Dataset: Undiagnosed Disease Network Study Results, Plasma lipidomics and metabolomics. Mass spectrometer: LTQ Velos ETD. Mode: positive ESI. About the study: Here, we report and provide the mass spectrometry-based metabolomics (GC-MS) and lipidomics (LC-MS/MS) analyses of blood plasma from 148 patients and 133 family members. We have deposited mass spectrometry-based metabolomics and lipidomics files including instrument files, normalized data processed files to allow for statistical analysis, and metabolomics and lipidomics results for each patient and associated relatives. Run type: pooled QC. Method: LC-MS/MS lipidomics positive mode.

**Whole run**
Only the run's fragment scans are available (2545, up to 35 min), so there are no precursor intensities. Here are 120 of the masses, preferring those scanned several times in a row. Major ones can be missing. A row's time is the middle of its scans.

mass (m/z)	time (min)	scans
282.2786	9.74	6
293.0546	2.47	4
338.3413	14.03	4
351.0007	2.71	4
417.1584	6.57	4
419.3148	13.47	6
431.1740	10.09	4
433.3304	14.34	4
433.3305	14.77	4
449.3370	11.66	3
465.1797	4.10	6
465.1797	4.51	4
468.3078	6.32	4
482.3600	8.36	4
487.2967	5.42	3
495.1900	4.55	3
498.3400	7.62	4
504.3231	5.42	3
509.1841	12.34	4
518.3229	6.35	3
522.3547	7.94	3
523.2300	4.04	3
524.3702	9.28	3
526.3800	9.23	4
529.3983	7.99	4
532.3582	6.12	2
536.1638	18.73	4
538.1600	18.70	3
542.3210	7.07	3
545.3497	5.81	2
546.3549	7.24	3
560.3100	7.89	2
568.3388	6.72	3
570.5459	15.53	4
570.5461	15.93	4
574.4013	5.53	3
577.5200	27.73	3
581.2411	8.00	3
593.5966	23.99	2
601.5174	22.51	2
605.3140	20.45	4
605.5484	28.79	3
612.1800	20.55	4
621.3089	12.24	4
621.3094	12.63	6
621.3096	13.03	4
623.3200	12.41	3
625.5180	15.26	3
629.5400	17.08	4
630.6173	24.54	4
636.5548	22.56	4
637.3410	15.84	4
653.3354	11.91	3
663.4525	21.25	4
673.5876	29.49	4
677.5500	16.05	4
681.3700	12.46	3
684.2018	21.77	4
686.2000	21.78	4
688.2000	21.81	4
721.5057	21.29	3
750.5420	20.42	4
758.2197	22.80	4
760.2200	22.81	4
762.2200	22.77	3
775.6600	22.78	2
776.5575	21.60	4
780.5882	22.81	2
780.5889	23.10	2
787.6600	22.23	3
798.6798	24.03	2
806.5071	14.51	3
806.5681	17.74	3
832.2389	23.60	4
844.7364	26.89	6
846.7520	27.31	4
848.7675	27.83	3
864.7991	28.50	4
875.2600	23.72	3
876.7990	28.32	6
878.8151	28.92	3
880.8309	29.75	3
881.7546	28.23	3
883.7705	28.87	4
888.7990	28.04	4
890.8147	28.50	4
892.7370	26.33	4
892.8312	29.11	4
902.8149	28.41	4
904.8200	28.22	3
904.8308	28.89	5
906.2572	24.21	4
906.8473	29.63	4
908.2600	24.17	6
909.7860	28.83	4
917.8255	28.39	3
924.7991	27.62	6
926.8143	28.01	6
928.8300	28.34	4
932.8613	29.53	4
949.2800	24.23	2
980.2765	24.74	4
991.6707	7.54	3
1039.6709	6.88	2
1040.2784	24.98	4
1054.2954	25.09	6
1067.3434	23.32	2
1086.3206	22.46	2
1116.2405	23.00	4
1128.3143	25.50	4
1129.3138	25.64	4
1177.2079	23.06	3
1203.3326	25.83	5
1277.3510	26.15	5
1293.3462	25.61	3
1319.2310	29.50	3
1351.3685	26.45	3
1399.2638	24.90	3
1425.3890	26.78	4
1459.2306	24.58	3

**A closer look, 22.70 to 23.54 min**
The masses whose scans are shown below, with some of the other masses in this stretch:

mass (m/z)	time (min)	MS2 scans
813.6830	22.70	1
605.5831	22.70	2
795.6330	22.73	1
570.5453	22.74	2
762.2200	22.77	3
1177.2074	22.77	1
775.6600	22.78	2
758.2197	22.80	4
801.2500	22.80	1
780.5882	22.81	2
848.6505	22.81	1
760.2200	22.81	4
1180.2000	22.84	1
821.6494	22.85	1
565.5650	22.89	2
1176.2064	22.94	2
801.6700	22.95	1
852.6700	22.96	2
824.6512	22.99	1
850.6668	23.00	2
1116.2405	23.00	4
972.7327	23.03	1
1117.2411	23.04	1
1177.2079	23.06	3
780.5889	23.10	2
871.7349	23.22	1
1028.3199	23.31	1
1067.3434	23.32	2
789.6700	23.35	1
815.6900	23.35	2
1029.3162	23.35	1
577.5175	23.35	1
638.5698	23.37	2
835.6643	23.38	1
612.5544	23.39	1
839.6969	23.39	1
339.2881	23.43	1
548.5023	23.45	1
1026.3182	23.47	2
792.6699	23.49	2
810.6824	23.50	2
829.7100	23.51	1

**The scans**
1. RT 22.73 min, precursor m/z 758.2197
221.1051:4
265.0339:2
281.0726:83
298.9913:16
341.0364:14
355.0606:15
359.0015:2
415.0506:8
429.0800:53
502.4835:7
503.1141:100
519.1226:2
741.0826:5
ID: Likely siloxane background ion. A better scan would help confirm this.

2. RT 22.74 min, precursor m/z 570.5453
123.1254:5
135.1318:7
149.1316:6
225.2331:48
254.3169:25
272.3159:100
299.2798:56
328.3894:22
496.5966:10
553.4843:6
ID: Ion formula probably C35H72NO4+. A better scan would help confirm this.

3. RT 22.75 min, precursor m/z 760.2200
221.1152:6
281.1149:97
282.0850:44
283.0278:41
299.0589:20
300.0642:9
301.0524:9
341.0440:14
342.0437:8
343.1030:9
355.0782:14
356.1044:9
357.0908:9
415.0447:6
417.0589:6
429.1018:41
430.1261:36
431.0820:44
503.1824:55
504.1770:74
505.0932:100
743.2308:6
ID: Likely siloxane background ion. A better scan would help confirm this.

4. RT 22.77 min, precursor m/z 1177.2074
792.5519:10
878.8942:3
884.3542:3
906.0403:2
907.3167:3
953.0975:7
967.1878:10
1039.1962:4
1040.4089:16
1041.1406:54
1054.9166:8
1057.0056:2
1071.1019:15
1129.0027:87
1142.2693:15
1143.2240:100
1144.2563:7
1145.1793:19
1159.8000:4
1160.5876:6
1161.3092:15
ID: Losses from the precursor: CH4O to 1145.1793, H2S to 1143.2240.

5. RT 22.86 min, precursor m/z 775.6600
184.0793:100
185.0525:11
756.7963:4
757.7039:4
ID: Ion formula probably C44H90N2O6P+. The selected precursor is its M+2 isotope peak.

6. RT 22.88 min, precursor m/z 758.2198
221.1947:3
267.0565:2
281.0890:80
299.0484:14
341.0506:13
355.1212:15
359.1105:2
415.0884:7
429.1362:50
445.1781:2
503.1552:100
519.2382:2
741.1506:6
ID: Likely siloxane background ion. A better scan would help confirm this.

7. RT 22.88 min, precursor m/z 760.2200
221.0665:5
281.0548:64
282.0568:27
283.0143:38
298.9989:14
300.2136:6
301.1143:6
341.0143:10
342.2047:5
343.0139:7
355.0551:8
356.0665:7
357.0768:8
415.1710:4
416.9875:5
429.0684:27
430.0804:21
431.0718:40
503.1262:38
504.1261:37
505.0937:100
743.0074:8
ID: Likely siloxane background ion. A better scan would help confirm this.

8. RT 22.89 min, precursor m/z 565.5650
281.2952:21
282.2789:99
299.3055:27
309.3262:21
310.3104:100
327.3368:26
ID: Likely N-[2-(hexadecanoylamino)ethyl]octadecanamide, CCCCCCCCCCCCCCCCCC(=O)NCCNC(=O)CCCCCCCCCCCCCCC or a close isomer (C36H72N2O2, [M+H]+).
Annotated peaks:
- 327.3368: C20H43N2O+
- 310.3104: C20H40NO+
- 309.3262: C20H41N2+
- 299.3055: C18H39N2O+
- 282.2789: C18H36NO+
- 281.2952: C18H37N2+

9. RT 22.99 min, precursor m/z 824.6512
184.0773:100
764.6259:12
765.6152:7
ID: Ion formula probably C48H91NO7P+.

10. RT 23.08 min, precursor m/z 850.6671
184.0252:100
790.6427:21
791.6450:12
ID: Ion formula probably C50H93NO7P+. A better scan would help confirm this.

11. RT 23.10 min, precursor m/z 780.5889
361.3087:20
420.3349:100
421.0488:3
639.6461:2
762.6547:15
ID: Likely the lipid PE 40:3 (C45H84NO8P, [M+H-H2O]+).
Annotated peaks:
- 361.3087: C24H41O2+

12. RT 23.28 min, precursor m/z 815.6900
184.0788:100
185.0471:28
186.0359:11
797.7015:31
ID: Ion formula probably C47H94N2O6P+. The selected precursor is its M+2 isotope peak.

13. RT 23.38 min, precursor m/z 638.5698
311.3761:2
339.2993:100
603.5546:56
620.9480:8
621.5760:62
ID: Composition C39H76NO5+; not identified further. A better scan would help confirm this. Some main peaks are unassigned, so the spectrum may be mixed.

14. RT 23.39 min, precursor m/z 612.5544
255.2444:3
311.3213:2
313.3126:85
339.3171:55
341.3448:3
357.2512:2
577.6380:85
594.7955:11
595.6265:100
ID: Composition C37H74NO5+; not identified further. A better scan would help confirm this.

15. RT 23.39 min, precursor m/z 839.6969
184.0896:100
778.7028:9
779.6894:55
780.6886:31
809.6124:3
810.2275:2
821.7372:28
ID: Composition C49H96N2O6P+; not identified further. A better scan would help confirm this.

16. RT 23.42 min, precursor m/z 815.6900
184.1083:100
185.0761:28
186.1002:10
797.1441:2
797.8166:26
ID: A weak lead: SM 42:2;O2, C47H93N2O6P, [M+H]+. The selected precursor is its M+2 isotope peak.

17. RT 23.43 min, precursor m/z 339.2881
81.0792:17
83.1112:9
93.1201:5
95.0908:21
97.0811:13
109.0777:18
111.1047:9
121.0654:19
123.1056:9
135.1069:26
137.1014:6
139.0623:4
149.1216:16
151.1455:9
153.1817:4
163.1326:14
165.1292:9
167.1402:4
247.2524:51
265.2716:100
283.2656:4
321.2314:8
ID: Ion formula probably C21H39O3+. A better scan would help confirm this.

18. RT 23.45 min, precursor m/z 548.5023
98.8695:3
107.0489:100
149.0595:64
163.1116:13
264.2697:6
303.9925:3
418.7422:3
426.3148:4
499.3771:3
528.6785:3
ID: Likely Irganox 1076, CCCCCCCCCCCCCCCCCCOC(=O)CCc1cc(C(C)(C)C)c(O)c(C(C)(C)C)c1 or a close isomer (C35H62O3, [M+NH4]+).
Annotated peaks:
- 163.1116: C11H15O+
- 149.0595: C9H9O2+
- 107.0489: C7H7O+

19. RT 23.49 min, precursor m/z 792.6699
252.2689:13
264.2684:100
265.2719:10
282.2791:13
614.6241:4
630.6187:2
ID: Likely the lipid HexCer 42:2;O2 (C48H91NO8, [M+H-H2O]+).
Annotated peaks:
- 614.6241: C42H80NO+
- 282.2791: C18H36NO+
- 264.2684: C18H34N+
- 252.2689: C17H34N+

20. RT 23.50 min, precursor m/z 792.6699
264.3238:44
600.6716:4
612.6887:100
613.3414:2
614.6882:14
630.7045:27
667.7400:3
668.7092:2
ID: Ion formula probably C48H90NO7+. A better scan would help confirm this. Some main peaks are unassigned, so the spectrum may be mixed.

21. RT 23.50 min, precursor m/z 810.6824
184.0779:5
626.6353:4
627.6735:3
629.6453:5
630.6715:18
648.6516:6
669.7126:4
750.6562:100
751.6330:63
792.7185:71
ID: Ion C48H92NO8+, likely [M+H]+ of C48H91NO8; structure open. A better scan would help confirm this.
Annotated peaks:
- 751.6330: C45H85NO7+•
- 750.6562: C46H88NO6+

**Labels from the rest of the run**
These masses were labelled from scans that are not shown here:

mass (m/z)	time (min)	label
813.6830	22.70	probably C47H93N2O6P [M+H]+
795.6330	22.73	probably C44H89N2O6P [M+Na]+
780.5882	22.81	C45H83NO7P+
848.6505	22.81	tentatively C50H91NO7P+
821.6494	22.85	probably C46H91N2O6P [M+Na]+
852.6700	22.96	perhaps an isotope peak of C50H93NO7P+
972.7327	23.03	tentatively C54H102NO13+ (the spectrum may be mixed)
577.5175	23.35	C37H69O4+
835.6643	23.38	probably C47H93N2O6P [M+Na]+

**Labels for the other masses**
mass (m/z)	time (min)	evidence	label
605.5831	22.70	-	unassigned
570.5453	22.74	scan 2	tentatively C35H72NO4+
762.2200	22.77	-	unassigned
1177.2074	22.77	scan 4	unassigned
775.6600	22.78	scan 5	perhaps an isotope peak of C44H90N2O6P+
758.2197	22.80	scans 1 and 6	probably a siloxane background ion
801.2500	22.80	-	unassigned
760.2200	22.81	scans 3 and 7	probably a siloxane background ion
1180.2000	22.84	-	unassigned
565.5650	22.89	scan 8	likely N-[2-(hexadecanoylamino)ethyl]octadecanamide or an isomer, C36H72N2O2 [M+H]+, usually a lab contaminant
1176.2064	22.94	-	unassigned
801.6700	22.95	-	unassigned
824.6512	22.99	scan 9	tentatively C48H91NO7P+
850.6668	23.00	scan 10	tentatively C50H93NO7P+
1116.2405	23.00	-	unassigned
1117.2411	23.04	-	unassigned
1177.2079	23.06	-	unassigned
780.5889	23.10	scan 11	likely PE 40:3, C45H84NO8P [M+H-H2O]+
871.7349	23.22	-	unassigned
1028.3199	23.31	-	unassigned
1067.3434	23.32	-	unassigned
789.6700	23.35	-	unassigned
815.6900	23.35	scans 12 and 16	perhaps an isotope peak of C47H94N2O6P+
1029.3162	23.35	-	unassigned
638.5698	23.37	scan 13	probably C39H76NO5+ (the spectrum may be mixed)
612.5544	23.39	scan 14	probably C37H74NO5+
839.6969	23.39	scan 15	probably C49H96N2O6P+
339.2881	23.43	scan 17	tentatively C21H39O3+
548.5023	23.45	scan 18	likely Irganox 1076 or an isomer, C35H62O3 [M+NH4]+, usually a lab contaminant
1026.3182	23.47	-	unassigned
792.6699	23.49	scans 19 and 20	likely HexCer 42:2;O2, C48H91NO8 [M+H-H2O]+
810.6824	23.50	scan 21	probably C48H91NO8 [M+H]+
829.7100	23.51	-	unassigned